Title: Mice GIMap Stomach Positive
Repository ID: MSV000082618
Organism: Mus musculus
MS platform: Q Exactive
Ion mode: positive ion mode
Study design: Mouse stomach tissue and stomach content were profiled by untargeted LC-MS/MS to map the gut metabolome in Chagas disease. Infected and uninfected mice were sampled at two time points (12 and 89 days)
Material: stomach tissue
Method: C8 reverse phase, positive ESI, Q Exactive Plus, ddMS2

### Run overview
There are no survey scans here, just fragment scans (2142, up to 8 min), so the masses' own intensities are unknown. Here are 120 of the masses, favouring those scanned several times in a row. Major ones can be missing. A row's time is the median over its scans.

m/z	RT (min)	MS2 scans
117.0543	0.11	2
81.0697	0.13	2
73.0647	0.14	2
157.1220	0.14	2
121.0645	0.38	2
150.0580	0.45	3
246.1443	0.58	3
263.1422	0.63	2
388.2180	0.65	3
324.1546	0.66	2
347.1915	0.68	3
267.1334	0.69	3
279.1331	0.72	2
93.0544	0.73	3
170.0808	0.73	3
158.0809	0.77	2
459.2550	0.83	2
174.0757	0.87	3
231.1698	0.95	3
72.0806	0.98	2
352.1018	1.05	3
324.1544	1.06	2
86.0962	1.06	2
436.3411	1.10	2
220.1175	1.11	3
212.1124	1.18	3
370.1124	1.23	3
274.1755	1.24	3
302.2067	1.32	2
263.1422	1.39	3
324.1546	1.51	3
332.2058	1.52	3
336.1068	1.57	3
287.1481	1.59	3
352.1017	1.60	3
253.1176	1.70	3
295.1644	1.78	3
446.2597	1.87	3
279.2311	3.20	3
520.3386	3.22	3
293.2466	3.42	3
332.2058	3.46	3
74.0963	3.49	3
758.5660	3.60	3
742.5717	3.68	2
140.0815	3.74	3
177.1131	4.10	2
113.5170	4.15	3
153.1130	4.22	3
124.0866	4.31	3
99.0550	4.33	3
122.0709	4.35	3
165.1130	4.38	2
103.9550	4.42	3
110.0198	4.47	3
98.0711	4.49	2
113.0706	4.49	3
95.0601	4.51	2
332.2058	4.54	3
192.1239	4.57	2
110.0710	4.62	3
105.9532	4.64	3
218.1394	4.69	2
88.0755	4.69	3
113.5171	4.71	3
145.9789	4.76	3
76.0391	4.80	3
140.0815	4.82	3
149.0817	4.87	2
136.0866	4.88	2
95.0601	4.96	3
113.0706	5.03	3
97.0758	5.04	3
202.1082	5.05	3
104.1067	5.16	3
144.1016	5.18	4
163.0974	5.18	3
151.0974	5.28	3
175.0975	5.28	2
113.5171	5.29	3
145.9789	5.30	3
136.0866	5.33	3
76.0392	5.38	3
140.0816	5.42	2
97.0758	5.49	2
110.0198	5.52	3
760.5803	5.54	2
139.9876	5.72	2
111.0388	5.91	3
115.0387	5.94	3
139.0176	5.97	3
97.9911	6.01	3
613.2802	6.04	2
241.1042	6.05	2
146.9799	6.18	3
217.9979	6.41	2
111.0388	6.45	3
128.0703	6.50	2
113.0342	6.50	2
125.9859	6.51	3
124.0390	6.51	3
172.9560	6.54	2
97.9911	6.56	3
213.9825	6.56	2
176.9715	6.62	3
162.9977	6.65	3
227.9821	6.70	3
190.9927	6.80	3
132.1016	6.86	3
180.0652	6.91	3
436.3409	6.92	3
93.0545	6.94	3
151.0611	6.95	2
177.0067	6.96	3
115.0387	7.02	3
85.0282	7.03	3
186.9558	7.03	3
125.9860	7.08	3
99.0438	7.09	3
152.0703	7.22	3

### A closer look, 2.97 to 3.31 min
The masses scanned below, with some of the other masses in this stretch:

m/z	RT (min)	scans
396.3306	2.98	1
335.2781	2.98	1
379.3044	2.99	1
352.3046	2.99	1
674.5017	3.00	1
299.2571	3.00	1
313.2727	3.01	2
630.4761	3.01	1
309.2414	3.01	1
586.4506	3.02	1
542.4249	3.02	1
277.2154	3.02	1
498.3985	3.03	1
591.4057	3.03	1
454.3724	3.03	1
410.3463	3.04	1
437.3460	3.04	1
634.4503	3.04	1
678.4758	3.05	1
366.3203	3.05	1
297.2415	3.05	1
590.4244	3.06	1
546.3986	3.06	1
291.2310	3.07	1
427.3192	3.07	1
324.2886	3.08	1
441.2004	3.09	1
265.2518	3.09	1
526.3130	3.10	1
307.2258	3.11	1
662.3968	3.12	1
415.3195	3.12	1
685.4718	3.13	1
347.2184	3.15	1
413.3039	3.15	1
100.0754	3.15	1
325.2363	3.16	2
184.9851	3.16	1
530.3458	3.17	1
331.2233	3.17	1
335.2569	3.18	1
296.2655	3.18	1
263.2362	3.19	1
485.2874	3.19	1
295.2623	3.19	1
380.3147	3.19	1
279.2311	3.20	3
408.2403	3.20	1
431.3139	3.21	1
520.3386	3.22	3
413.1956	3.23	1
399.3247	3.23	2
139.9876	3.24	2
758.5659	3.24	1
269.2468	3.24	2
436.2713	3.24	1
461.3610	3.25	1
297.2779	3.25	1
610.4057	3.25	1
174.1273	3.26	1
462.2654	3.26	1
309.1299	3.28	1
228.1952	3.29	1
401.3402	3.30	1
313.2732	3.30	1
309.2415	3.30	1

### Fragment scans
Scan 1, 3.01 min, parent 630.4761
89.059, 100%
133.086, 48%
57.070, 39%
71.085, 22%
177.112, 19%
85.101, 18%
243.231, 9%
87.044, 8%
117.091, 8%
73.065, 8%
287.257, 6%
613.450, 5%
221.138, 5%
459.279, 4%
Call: Tentatively CCCCCCCCCCCOCCOCCOCCOCCOCCOCCOCCOCCOCCOCCO or a related isomer (C31H64O11, [M+NH4]+). Likely class: Organooxygen compounds.
Annotated peaks:
- 613.450 C31H65O11+ (loss of NH3)
- 287.257 C17H35O3+
- 243.231 C15H31O2+
- 221.138 C10H21O5+
- 177.112 C8H17O4+
- 133.086 C6H13O3+
- 117.091 C6H13O2+
- 89.059 C4H9O2+
- 87.044 C4H7O2+
- 85.101 C6H13+
- 73.065 C4H9O+
- 71.085 C5H11+
- 57.070 C4H9+

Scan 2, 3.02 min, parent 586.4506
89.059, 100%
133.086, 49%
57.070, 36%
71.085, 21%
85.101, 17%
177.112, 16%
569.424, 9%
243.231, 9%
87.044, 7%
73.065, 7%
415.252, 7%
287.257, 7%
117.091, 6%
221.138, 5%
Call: Tentatively CCCCCCCCCCCOCCOCCOCCOCCOCCOCCOCCOCCOCCO or a related isomer (C29H60O10, [M+NH4]+). Likely class: Organooxygen compounds.
Annotated peaks:
- 569.424 C29H61O10+ (loss of NH3)
- 415.252 C18H39O10+
- 287.257 C17H35O3+
- 243.231 C15H31O2+
- 221.138 C10H21O5+
- 177.112 C8H17O4+
- 133.086 C6H13O3+
- 117.091 C6H13O2+
- 89.059 C4H9O2+
- 87.044 C4H7O2+
- 85.101 C6H13+
- 73.065 C4H9O+
- 71.085 C5H11+
- 57.070 C4H9+

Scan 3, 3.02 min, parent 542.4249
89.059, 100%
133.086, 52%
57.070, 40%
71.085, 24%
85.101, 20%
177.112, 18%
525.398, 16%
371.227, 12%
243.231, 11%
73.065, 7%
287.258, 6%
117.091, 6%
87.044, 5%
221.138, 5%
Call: Tentatively CCCCCCCCCCCOCCOCCOCCOCCOCCOCCOCCOCCO or a related isomer (C27H56O9, [M+NH4]+). Likely class: Organooxygen compounds.
Annotated peaks:
- 525.398 C27H57O9+ (loss of NH3)
- 371.227 C16H35O9+
- 287.258 C17H35O3+
- 243.231 C15H31O2+
- 221.138 C10H21O5+
- 177.112 C8H17O4+
- 133.086 C6H13O3+
- 117.091 C6H13O2+
- 89.059 C4H9O2+
- 87.044 C4H7O2+
- 85.101 C6H13+
- 73.065 C4H9O+
- 71.085 C5H11+
- 57.070 C4H9+

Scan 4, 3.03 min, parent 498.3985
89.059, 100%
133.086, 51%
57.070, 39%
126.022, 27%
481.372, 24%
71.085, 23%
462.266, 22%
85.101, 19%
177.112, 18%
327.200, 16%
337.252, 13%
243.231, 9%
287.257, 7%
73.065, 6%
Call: Likely formula C25H52O8 ([M+NH4]+, ion C25H56NO8+). Likely class: Organooxygen compounds.
Ranked candidates for C25H52O8 [M+NH4]+:
- CCCCCCCCCCCOCCOCCOCCOCCOCCOCCOCCO 47%
- not listed 53%
Annotated peaks:
- 481.372 C25H53O8+ (loss of NH3)
- 327.200 C14H31O8+
- 243.231 C15H31O2+
- 177.112 C8H17O4+
- 133.086 C6H13O3+
- 89.059 C4H9O2+
- 85.101 C6H13+
- 73.065 C4H9O+
- 71.085 C5H11+
- 57.070 C4H9+

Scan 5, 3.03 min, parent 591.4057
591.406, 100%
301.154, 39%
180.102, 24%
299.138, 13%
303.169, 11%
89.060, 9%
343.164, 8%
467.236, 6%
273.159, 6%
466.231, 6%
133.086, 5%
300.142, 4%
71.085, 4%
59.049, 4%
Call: Elutes with scan 2, and the two masses fit one molecule, C29H60O10, as [M+NH4]+ there and [M+Na]+ here. So this ion is probably C29H60NaO10+.

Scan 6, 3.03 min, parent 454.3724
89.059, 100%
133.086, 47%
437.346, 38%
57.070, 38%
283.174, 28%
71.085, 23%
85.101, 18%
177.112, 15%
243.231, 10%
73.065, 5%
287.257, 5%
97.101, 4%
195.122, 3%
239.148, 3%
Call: Tentatively CCCCCCCCCCCOCCOCCOCCOCCOCCOCCO or a related isomer (C23H48O7, [M+NH4]+). Likely class: Organooxygen compounds.
Annotated peaks:
- 437.346 C23H49O7+ (loss of NH3)
- 283.174 C12H27O7+
- 243.231 C15H31O2+
- 177.112 C8H17O4+
- 133.086 C6H13O3+
- 89.059 C4H9O2+
- 85.101 C6H13+
- 73.065 C4H9O+
- 71.085 C5H11+
- 57.070 C4H9+

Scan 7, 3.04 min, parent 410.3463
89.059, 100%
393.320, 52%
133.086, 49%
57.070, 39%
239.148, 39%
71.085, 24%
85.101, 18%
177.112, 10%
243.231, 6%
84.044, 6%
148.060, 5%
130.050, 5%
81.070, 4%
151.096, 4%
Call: Tentatively 2-[2-[2-[2-(2-undecoxyethoxy)ethoxy]ethoxy]ethoxy]ethanol, CCCCCCCCCCCOCCOCCOCCOCCOCCO or a related isomer (C21H44O6, [M+NH4]+). Likely class: Organooxygen compounds.
Annotated peaks:
- 393.320 C21H45O6+ (loss of NH3)
- 239.148 C10H23O6+
- 85.101 C6H13+
- 81.070 C6H9+
- 71.085 C5H11+
- 57.070 C4H9+

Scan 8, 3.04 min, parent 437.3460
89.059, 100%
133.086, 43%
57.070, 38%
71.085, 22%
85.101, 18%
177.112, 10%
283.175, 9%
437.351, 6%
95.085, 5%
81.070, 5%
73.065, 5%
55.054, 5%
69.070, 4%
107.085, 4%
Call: Appears at about the same time as scan 6, and together they fit one molecule, C23H48O7, as [M+NH4]+ there and [M+H]+ here. Tentatively CCCCCCCCCCCOCCOCCOCCOCCOCCOCCO or a related isomer (C23H48O7, [M+H]+). Likely class: Organooxygen compounds.
Annotated peaks:
- 437.351 C23H49O7+ (precursor)
- 283.175 C12H27O7+
- 177.112 C8H17O4+
- 133.086 C6H13O3+
- 107.085 C8H11+
- 95.085 C7H11+
- 89.059 C4H9O2+
- 85.101 C6H13+
- 81.070 C6H9+
- 73.065 C4H9O+
- 71.085 C5H11+
- 69.070 C5H9+
- 57.070 C4H9+
- 55.054 C4H7+

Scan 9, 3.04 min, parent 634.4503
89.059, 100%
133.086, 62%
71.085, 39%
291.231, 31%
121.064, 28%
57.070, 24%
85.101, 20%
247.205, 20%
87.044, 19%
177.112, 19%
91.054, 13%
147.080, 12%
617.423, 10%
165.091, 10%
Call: [M+NH4]+, C33H60O10, CCCCCCCCCc1ccc(OCCOCCOCCOCCOCCOCCOCCOCCOCCO)cc1, Nonoxynol-9 [level 2]. Compound class: Phenol ethers.
Annotated peaks:
- 617.423 C33H61O10+ (loss of NH3)
- 291.231 C19H31O2+ (*CCOCCOc1ccc(CCCCCCCCC)cc1)
- 247.205 C17H27O+ (*CCOc1ccc(CCCCCCCCC)cc1)
- 177.112 C8H17O4+ (*CCOCCOCCOCCO)
- 165.091 C10H13O2+
- 147.080 C10H11O+
- 133.086 C6H13O3+ (*CCOCCOCCO)
- 121.064 C8H9O+
- 91.054 C7H7+ benzyl/tropylium
- 89.059 C4H9O2+ (*CCOCCO)
- 87.044 C4H7O2+
- 85.101 C6H13+ (*CCCCCC)
- 71.085 C5H11+ (*CCCCC)
- 57.070 C4H9+ (*CCCC)

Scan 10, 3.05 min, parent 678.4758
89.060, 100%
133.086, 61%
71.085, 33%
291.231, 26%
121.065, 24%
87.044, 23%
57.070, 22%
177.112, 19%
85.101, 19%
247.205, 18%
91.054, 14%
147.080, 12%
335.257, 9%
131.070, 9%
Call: Tentatively CCCCCCCCCc1ccc(OCCOCCOCCOCCOCCOCCOCCOCCOCCOCCO)cc1 or a related isomer (C35H64O11, [M+NH4]+).
Ranked candidates for C35H64O11 [M+NH4]+:
- CCCCCCCCCc1ccc(OCCOCCOCCOCCOCCOCCOCCOCCOCCOCCO)cc1 17%
- CCCCCCC(C)(C)c1ccc(OCCOCCOCCOCCOCCOCCOCCOCCOCCOCCO)cc1 14%
- CC(C)CC(C)CC(C)c1ccc(OCCOCCOCCOCCOCCOCCOCCOCCOCCOCCO)cc1 6%
- not listed 63%
Annotated peaks:
- 335.257 C21H35O3+
- 291.231 C19H31O2+
- 247.205 C17H27O+
- 177.112 C8H17O4+
- 147.080 C10H11O+
- 133.086 C6H13O3+
- 131.070 C6H11O3+
- 121.065 C8H9O+
- 91.054 C7H7+
- 89.060 C4H9O2+
- 87.044 C4H7O2+
- 85.101 C6H13+
- 71.085 C5H11+
- 57.070 C4H9+

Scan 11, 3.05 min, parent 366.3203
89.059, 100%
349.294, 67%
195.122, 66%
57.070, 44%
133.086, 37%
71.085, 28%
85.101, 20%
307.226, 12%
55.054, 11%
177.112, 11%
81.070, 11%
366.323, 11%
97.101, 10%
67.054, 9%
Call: Likely formula C19H40O5 ([M+NH4]+, ion C19H44NO5+). Likely class: Organooxygen compounds.
Ranked candidates for C19H40O5 [M+NH4]+:
- 2-[2-[2-(2-undecoxyethoxy)ethoxy]ethoxy]ethanol, CCCCCCCCCCCOCCOCCOCCOCCO 50%
- 2-[2-[2-[2-(9-methyldecoxy)ethoxy]ethoxy]ethoxy]ethanol, CC(C)CCCCCCCCOCCOCCOCCOCCO 4%
- not listed 46%
Annotated peaks:
- 366.323 C19H44NO5+ (precursor)
- 349.294 C19H41O5+ (loss of NH3)
- 195.122 C8H19O5+
- 97.101 C7H13+
- 85.101 C6H13+
- 81.070 C6H9+
- 71.085 C5H11+
- 67.054 C5H7+
- 57.070 C4H9+
- 55.054 C4H7+

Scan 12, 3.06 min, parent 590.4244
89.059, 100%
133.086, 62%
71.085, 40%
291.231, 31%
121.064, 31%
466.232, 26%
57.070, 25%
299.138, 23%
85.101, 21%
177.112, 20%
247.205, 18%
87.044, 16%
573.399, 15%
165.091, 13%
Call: Tentatively CCCCCCCCCc1ccc(OCCOCCOCCOCCOCCOCCOCCOCCO)cc1 or a related isomer (C31H56O9, [M+NH4]+). Likely class: Phenol ethers.
Ranked candidates for C31H56O9 [M+NH4]+:
- CCCCCCCCCc1ccc(OCCOCCOCCOCCOCCOCCOCCOCCO)cc1 30%
- CCCCCCC(C)(C)c1ccc(OCCOCCOCCOCCOCCOCCOCCOCCO)cc1 20%
- not listed 50%
Annotated peaks:
- 573.399 C31H57O9+ (loss of NH3)
- 291.231 C19H31O2+
- 247.205 C17H27O+
- 165.091 C10H13O2+
- 121.064 C8H9O+
- 87.044 C4H7O2+
- 85.101 C6H13+
- 71.085 C5H11+
- 57.070 C4H9+

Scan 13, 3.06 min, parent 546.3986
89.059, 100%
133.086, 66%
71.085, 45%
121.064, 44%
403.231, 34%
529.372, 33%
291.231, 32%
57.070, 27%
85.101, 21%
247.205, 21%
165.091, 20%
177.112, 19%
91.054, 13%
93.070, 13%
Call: Tentatively CCCCCCCCCc1ccc(OCCOCCOCCOCCOCCOCCOCCO)cc1 or a related isomer (C29H52O8, [M+NH4]+). Likely class: Benzene and substituted derivatives.
Ranked candidates for C29H52O8 [M+NH4]+:
- CCCCCCCCCc1ccc(OCCOCCOCCOCCOCCOCCOCCO)cc1 22%
- CCCCCCC(C)(C)c1ccc(OCCOCCOCCOCCOCCOCCOCCO)cc1 18%
- not listed 60%
Annotated peaks:
- 529.372 C29H53O8+ (loss of NH3)
- 403.231 C20H35O8+
- 291.231 C19H31O2+
- 247.205 C17H27O+
- 165.091 C10H13O2+
- 121.064 C8H9O+
- 93.070 C7H9+
- 91.054 C7H7+
- 85.101 C6H13+
- 71.085 C5H11+
- 57.070 C4H9+

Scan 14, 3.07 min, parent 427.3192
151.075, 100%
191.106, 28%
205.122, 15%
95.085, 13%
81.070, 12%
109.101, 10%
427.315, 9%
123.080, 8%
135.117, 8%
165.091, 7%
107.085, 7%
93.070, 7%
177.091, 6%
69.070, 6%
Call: The ion is C28H43O3+. Likely class: Prenol lipids.
Ranked candidates for C28H42O3 [M+H]+:
- 13'-Hydroxy-gamma-tocotrienol, CC(=CCCC(C)=CCCC(C)=CCCC1(C)CCc2cc(O)c(C)c(C)c2O1)CO 17%
- not listed 83%
Annotated peaks:
- 427.315 C28H43O3+ (precursor)
- 205.122 C13H17O2+
- 191.106 C12H15O2+
- 177.091 C11H13O2+
- 165.091 C10H13O2+
- 151.075 C9H11O2+
- 135.117 C10H15+
- 123.080 C8H11O+
- 109.101 C8H13+
- 107.085 C8H11+
- 95.085 C7H11+
- 93.070 C7H9+
- 81.070 C6H9+
- 69.070 C5H9+

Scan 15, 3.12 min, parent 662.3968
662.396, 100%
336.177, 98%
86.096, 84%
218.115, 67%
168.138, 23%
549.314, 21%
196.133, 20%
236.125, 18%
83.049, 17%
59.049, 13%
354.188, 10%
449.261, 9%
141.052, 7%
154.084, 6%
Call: [M+Na]+ of Enniatin B (C33H57N3O9); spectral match. CC(C)C1OC(=O)C(C(C)C)N(C)C(=O)C(C(C)C)OC(=O)C(C(C)C)N(C)C(=O)C(C(C)C)OC(=O)C(C(C)C)N(C)C1=O. Belongs to Peptidomimetics.
Annotated peaks:
- 662.396 C33H57N3NaO9+ (precursor)
- 549.314 C27H46N2NaO8+
- 449.261 C22H38N2NaO6+
- 354.188 C16H29NNaO6+
- 336.177 C16H27NNaO5+
- 236.125 C11H19NNaO3+
- 218.115 C11H17NNaO2+
- 196.133 C11H18NO2+
- 168.138 C10H18NO+
- 154.084 C6H13NNaO2+
- 141.052 C5H10NaO3+
- 86.096 C5H12N+
- 83.049 C5H7O+

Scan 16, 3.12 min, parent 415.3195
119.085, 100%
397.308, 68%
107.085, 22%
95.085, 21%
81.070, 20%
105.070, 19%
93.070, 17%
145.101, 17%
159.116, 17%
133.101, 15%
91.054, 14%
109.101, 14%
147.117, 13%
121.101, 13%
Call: Level 3: related to the [M+H-H2O]+ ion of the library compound, CCOC(=O)CCC(C)C1CCC2C3CCC4CC(O)CCC4(C)C3CC(O)C12C, with +C (+12.0000 Da). That gives C27H43O3+. Treat the relationship as a lead only.
Annotated peaks:
- 397.308 C27H41O2+ (loss of H2O)
- 159.116 C12H15+
- 147.117 C11H15+
- 145.101 C11H13+
- 133.101 C10H13+
- 121.101 C9H13+
- 119.085 C9H11+
- 109.101 C8H13+
- 107.085 C8H11+
- 105.070 C8H9+
- 95.085 C7H11+
- 93.070 C7H9+
- 91.054 C7H7+
- 81.070 C6H9+

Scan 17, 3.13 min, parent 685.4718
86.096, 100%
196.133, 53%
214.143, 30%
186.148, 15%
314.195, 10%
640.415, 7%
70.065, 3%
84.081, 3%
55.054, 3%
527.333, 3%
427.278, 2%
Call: Tentatively Enniatin I, CCC(C)C1OC(=O)C(C(C)C)N(C)C(=O)C(C(C)C)OC(=O)C(C(C)C)N(C)C(=O)C(C(C)CC)OC(=O)C(C(C)C)N(C)C1=O or a related isomer (C35H61N3O9, [M+NH4]+). Likely class: Peptidomimetics.
Annotated peaks:
- 640.415 C33H58N3O9+ (loss of C2H7N)
- 314.195 C16H28NO5+
- 214.143 C11H20NO3+
- 196.133 C11H18NO2+
- 186.148 C10H20NO2+
- 86.096 C5H12N+

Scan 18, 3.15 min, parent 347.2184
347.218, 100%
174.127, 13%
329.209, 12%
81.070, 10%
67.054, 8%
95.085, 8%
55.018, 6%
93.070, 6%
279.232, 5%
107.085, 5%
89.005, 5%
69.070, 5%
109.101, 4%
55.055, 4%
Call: The ion is C19H32NaO4+. Another ion of the same compound would help confirm this.
Annotated peaks:
- 347.218 C19H32NaO4+ (precursor)
- 329.209 C19H30NaO3+ (loss of H2O)
- 279.232 C18H31O2+ (loss of CHNaO2)
- 109.101 C8H13+
- 107.085 C8H11+
- 95.085 C7H11+
- 93.070 C7H9+
- 81.070 C6H9+
- 69.070 C5H9+
- 67.054 C5H7+
- 55.055 C4H7+
- 55.018 C3H3O+

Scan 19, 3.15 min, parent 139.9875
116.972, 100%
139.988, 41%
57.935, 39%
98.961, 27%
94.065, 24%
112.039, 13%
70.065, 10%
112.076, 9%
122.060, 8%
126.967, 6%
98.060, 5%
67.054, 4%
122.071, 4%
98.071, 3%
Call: Reads as inorganic or metal-containing ion. A better scan would help confirm this.

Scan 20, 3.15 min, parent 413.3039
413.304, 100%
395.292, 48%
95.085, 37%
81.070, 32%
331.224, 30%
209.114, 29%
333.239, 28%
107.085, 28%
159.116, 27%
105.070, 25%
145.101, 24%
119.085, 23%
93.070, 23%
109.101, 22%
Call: The ion is C27H41O3+. Likely class: Steroids and steroid derivatives.
Annotated peaks:
- 413.304 C27H41O3+ (precursor)
- 159.116 C12H15+
- 145.101 C11H13+
- 119.085 C9H11+
- 109.101 C8H13+
- 107.085 C8H11+
- 105.070 C8H9+
- 95.085 C7H11+
- 93.070 C7H9+
- 81.070 C6H9+

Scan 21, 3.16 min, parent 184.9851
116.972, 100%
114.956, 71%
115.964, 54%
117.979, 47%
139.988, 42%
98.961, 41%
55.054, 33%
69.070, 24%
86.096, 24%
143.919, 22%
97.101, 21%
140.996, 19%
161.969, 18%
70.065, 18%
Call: Reads as inorganic or metal-containing ion. A better scan would help confirm this.

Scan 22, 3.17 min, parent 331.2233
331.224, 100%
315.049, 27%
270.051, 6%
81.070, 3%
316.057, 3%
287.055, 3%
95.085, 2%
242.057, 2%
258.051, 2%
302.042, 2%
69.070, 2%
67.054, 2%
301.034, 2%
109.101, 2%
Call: Best ion formula, uncertain: C19H32NaO3+.

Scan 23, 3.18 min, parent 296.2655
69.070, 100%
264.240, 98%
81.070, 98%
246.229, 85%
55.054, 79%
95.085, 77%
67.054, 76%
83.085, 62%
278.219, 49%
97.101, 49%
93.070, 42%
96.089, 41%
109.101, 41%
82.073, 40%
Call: A weak lead: FA 18:1;O methyl ester, C19H36O3, [M+H-H2O]+. What was isolated is the M+1 isotope of that ion.

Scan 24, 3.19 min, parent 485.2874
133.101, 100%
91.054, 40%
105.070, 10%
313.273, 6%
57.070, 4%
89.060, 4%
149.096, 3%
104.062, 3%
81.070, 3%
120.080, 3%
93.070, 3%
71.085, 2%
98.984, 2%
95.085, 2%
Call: [M+H]+ of C29H40O6, probably CCCc1ccc(C2OC(C(O)CO)C3OC(c4ccc(CCC)cc4)OC(CCC)C3O2)cc1. Likely class: Benzene and substituted derivatives.
Ranked candidates for C29H40O6 [M+H]+:
- CCCc1ccc(C2OC(C(O)CO)C3OC(c4ccc(CCC)cc4)OC(CCC)C3O2)cc1 86%
- not listed 14%
Annotated peaks:
- 133.101 C10H13+
- 105.070 C8H9+
- 91.054 C7H7+ benzyl/tropylium
- 57.070 C4H9+

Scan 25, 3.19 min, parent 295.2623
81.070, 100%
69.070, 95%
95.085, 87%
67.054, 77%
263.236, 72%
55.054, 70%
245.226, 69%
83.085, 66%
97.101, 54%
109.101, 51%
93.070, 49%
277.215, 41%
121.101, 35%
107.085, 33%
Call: A weak lead: FA 18:1;O methyl ester, C19H36O3, [M+H-H2O]+.
Annotated peaks:
- 263.236 C18H31O+ (loss of CH4O)
- 245.226 C18H29+
- 121.101 C9H13+
- 109.101 C8H13+
- 107.085 C8H11+
- 97.101 C7H13+
- 95.085 C7H11+
- 93.070 C7H9+
- 83.085 C6H11+
- 81.070 C6H9+
- 69.070 C5H9+
- 67.054 C5H7+
- 55.054 C4H7+

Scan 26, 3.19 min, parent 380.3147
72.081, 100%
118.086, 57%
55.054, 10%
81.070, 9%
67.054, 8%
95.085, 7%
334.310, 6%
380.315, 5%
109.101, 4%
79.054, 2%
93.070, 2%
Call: Likely formula C23H41NO3 ([M+H]+, ion C23H42NO3+). Likely class: Carboxylic acids and derivatives.
Annotated peaks:
- 380.315 C23H42NO3+ (precursor)
- 334.310 C22H40NO+ (loss of CH2O2)
- 118.086 C5H12NO2+
- 95.085 C7H11+
- 81.070 C6H9+
- 72.081 C4H10N+
- 67.054 C5H7+
- 55.054 C4H7+

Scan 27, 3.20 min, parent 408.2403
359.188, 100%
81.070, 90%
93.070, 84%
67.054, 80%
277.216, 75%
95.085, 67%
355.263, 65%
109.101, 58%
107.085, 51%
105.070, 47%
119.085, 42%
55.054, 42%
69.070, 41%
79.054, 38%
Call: Fragments with one fitting formula: 119.085 C9H11+, 109.101 C8H13+, 107.085 C8H11+, 105.070 C8H9+, 95.085 C7H11+, 93.070 C7H9+, 81.070 C6H9+, 79.054 C6H7+, 69.070 C5H9+, 67.054 C5H7+, 55.054 C4H7+. Candidate ion formulas, none certain: C19H38NO6S+, score 0.36; C22H35ClN3O2+, score 0.09.

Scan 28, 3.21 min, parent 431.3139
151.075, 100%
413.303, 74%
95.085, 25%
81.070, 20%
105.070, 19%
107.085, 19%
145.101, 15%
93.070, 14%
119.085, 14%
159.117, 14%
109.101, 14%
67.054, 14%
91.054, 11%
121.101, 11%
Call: The ion is C27H43O4+.
Ranked candidates:
- CC1=C(CCC(C)CO)OC2CC3C4CCC5CC(O)CCC5(C)C4CC(=O)C3(C)C12 as [M+H]+ 6%
- CC(=CCCC(C)C1CCC2C3C(O)CC4CC(O)CCC4(C)C3CC(O)C12C)C(=O)O as [M+H-H2O]+ 5%
- not listed 89%
Annotated peaks:
- 413.303 C27H41O3+ (loss of H2O)
- 159.117 C12H15+
- 151.075 C9H11O2+
- 145.101 C11H13+
- 121.101 C9H13+
- 119.085 C9H11+
- 109.101 C8H13+
- 107.085 C8H11+
- 105.070 C8H9+
- 95.085 C7H11+
- 93.070 C7H9+
- 91.054 C7H7+
- 81.070 C6H9+
- 67.054 C5H7+

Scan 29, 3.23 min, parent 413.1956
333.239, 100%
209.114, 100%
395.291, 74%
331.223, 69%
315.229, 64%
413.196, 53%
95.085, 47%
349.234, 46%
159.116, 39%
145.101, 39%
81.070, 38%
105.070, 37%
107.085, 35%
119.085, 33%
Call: Likely formula C19H34O6S ([M+Na]+, ion C19H34NaO6S+).
Annotated peaks:
- 413.196 C19H34NaO6S+ (precursor)
- 349.234 C19H34NaO4+ (loss of O2S)
- 333.239 C19H34NaO3+ (loss of SO3)
- 331.223 C19H32NaO3+ (loss of H2O3S)
- 315.229 C19H32NaO2+ (loss of H2O4S)
- 209.114 C10H18NaO3+
- 159.116 C12H15+
- 145.101 C11H13+
- 119.085 C9H11+
- 107.085 C8H11+
- 105.070 C8H9+
- 95.085 C7H11+
- 81.070 C6H9+

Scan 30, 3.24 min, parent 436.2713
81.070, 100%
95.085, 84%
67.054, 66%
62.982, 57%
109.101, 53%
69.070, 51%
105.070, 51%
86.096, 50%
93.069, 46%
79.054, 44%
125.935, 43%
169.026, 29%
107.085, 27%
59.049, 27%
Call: Fragments with one fitting formula: 109.101 C8H13+, 107.085 C8H11+, 105.070 C8H9+, 95.085 C7H11+, 93.069 C7H9+, 86.096 C5H12N+, 81.070 C6H9+, 79.054 C6H7+, 69.070 C5H9+, 67.054 C5H7+, 59.049 C3H7O+. Often a marker: 86.096 (leucine or isoleucine immonium); isomers are possible. Candidate ion formulas, none certain: C21H42NO6S+, score 0.36.

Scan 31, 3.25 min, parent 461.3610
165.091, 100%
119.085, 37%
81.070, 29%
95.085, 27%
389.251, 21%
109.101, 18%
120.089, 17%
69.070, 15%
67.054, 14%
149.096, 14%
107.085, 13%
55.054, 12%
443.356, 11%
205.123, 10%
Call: Tentatively 13'-carboxy-alpha-tocopherol, Cc1c(C)c2c(c(C)c1O)CCC(C)(CCCC(C)CCCC(C)CCCC(C)C(=O)O)O2 or a related isomer (C29H48O4, [M+H]+). Likely class: Prenol lipids.
Annotated peaks:
- 205.123 C13H17O2+
- 165.091 C10H13O2+
- 149.096 C10H13O+
- 119.085 C9H11+
- 109.101 C8H13+
- 107.085 C8H11+
- 95.085 C7H11+
- 81.070 C6H9+
- 69.070 C5H9+
- 67.054 C5H7+
- 55.054 C4H7+

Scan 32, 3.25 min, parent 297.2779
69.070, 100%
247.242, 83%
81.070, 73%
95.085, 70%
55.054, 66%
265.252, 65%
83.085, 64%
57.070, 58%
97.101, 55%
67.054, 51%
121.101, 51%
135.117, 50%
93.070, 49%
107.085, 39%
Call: A weak lead: FA 18:1 methyl ester, C19H36O2, [M+H]+.
Annotated peaks:
- 265.252 C18H33O+ (loss of CH4O)
- 247.242 C18H31+
- 135.117 C10H15+
- 121.101 C9H13+
- 107.085 C8H11+
- 97.101 C7H13+
- 95.085 C7H11+
- 93.070 C7H9+
- 83.085 C6H11+
- 81.070 C6H9+
- 69.070 C5H9+
- 67.054 C5H7+
- 57.070 C4H9+
- 55.054 C4H7+

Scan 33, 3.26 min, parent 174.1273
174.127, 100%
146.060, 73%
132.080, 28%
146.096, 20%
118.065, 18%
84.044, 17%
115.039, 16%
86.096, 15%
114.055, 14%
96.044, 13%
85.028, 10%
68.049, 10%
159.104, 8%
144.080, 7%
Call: The ion is C12H16N+.

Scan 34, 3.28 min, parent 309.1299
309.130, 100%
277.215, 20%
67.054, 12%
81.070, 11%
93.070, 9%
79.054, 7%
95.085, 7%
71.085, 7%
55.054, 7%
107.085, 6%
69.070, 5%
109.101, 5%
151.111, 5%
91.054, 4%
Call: Likely formula C14H22O6 ([M+Na]+, ion C14H22NaO6+). Another ion of the same compound would help confirm this.
Annotated peaks:
- 309.130 C14H22NaO6+ (precursor)
- 151.111 C10H15O+
- 109.101 C8H13+
- 107.085 C8H11+
- 95.085 C7H11+
- 93.070 C7H9+
- 91.054 C7H7+
- 81.070 C6H9+
- 79.054 C6H7+
- 71.085 C5H11+
- 69.070 C5H9+
- 67.054 C5H7+
- 55.054 C4H7+

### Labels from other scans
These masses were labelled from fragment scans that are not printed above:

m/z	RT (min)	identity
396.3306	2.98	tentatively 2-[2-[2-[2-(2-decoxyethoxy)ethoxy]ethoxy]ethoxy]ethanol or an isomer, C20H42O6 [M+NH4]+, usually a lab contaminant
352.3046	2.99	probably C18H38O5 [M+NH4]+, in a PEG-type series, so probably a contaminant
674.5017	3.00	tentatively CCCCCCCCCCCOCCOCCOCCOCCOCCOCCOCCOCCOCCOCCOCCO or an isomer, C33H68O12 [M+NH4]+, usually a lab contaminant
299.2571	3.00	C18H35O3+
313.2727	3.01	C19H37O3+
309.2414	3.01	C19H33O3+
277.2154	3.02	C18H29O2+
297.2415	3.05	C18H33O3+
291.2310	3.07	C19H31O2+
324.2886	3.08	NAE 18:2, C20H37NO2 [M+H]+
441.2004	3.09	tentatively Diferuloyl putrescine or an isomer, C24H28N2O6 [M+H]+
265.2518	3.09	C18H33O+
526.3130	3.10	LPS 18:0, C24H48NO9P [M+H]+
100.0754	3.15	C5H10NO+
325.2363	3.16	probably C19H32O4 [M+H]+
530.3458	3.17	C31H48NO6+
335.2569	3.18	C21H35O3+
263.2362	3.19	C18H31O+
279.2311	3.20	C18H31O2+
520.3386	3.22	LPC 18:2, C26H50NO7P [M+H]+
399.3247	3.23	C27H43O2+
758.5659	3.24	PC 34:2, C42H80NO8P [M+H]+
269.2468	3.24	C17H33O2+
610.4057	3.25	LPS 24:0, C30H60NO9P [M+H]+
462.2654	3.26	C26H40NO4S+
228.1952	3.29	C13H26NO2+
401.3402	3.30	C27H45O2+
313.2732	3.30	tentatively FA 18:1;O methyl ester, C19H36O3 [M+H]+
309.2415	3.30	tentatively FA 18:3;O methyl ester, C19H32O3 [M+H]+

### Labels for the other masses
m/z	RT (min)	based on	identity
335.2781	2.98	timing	probably [M+H]+ of the molecule that gives 352.3046 (C18H38O5), in a PEG-type series, so probably a contaminant
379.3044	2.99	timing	probably [M+H]+ of the molecule that gives 396.3306 (C20H42O6), usually a lab contaminant
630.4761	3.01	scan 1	tentatively CCCCCCCCCCCOCCOCCOCCOCCOCCOCCOCCOCCOCCOCCO or an isomer, C31H64O11 [M+NH4]+, usually a lab contaminant
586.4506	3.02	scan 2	tentatively CCCCCCCCCCCOCCOCCOCCOCCOCCOCCOCCOCCOCCO or an isomer, C29H60O10 [M+NH4]+, usually a lab contaminant
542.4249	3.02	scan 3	tentatively CCCCCCCCCCCOCCOCCOCCOCCOCCOCCOCCOCCO or an isomer, C27H56O9 [M+NH4]+, usually a lab contaminant
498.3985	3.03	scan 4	probably C25H52O8 [M+NH4]+, in a PEG-type series, so probably a contaminant
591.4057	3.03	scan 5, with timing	probably [M+Na]+ of the molecule that gives 586.4506 (tentatively CCCCCCCCCCCOCCOCCOCCOCCOCCOCCOCCOCCOCCO or an isomer), usually a lab contaminant
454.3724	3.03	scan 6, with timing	probably [M+NH4]+ of the molecule that gives 437.3460 (tentatively CCCCCCCCCCCOCCOCCOCCOCCOCCOCCO or an isomer), usually a lab contaminant
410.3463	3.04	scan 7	tentatively 2-[2-[2-[2-(2-undecoxyethoxy)ethoxy]ethoxy]ethoxy]ethanol or an isomer, C21H44O6 [M+NH4]+, usually a lab contaminant
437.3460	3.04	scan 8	tentatively CCCCCCCCCCCOCCOCCOCCOCCOCCOCCO or an isomer, C23H48O7 [M+H]+, usually a lab contaminant
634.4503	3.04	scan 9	putatively Nonoxynol-9, C33H60O10 [M+NH4]+, usually a lab contaminant
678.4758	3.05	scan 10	tentatively CCCCCCCCCc1ccc(OCCOCCOCCOCCOCCOCCOCCOCCOCCOCCO)cc1 or an isomer, C35H64O11 [M+NH4]+, usually a lab contaminant
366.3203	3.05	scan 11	probably C19H40O5 [M+NH4]+, in a PEG-type series, so probably a contaminant
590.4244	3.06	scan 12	tentatively CCCCCCCCCc1ccc(OCCOCCOCCOCCOCCOCCOCCOCCO)cc1 or an isomer, C31H56O9 [M+NH4]+, usually a lab contaminant
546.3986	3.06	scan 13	tentatively CCCCCCCCCc1ccc(OCCOCCOCCOCCOCCOCCOCCO)cc1 or an isomer, C29H52O8 [M+NH4]+, usually a lab contaminant
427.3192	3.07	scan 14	C28H43O3+
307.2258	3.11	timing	probably [M+H-H2O]+ of the molecule that gives 325.2363 (C19H32O4)
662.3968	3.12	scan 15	putatively Enniatin B, C33H57N3O9 [M+Na]+
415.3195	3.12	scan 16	C27H43O3+
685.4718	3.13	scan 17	tentatively Enniatin I or an isomer, C35H61N3O9 [M+NH4]+
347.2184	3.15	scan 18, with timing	probably [M+Na]+ of the molecule that gives 325.2363 (C19H32O4)
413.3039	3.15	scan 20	C27H41O3+
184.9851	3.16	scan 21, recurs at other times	probably an inorganic or metal-containing ion (perhaps background, or a peak's tail)
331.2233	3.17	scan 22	tentatively C19H32NaO3+
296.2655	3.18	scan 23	perhaps an isotope peak of C19H35O2+
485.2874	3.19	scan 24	likely CCCc1ccc(C2OC(C(O)CO)C3OC(c4ccc(CCC)cc4)OC(CCC)C3O2)cc1, C29H40O6 [M+H]+
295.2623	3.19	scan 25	tentatively FA 18:1;O methyl ester, C19H36O3 [M+H-H2O]+
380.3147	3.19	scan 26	probably C23H41NO3 [M+H]+
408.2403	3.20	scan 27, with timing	probably [M+NH4]+ of the molecule that gives 413.1956 (C19H34O6S)
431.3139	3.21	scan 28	C27H43O4+
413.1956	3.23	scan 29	probably C19H34O6S [M+Na]+
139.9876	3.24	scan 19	probably an inorganic or metal-containing ion
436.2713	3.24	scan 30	not assigned
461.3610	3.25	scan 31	tentatively 13'-carboxy-alpha-tocopherol or an isomer, C29H48O4 [M+H]+
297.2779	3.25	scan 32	tentatively FA 18:1 methyl ester, C19H36O2 [M+H]+
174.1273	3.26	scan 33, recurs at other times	probably C12H16N+ (perhaps background, or a peak's tail)
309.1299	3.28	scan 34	probably C14H22O6 [M+Na]+

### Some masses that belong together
- At 2.98 min, 2 masses probably come from one molecule, tentatively 2-[2-[2-[2-(2-decoxyethoxy)ethoxy]ethoxy]ethoxy]ethanol or an isomer (C20H42O6), usually a lab contaminant: 396.3306 [M+NH4]+ and 379.3044 [M+H]+.
- At 2.99 min, 2 masses probably come from one molecule, C18H38O5, in a PEG-type series, so probably a contaminant: 352.3046 [M+NH4]+ and 335.2781 [M+H]+.
- At 3.02 min, 2 masses probably come from one molecule, tentatively CCCCCCCCCCCOCCOCCOCCOCCOCCOCCOCCOCCOCCO or an isomer (C29H60O10), usually a lab contaminant: 586.4506 [M+NH4]+ and 591.4057 [M+Na]+.
- At 3.04 min, 2 masses probably come from one molecule, tentatively CCCCCCCCCCCOCCOCCOCCOCCOCCOCCO or an isomer (C23H48O7), usually a lab contaminant: 437.3460 [M+H]+ and 454.3724 [M+NH4]+.
- At 3.16 min, 3 masses probably come from one molecule, C19H32O4: 325.2363 [M+H]+, 347.2184 [M+Na]+ and 307.2258 [M+H-H2O]+.
- At 3.23 min, 2 masses probably come from one molecule, C19H34O6S: 413.1956 [M+Na]+ and 408.2403 [M+NH4]+.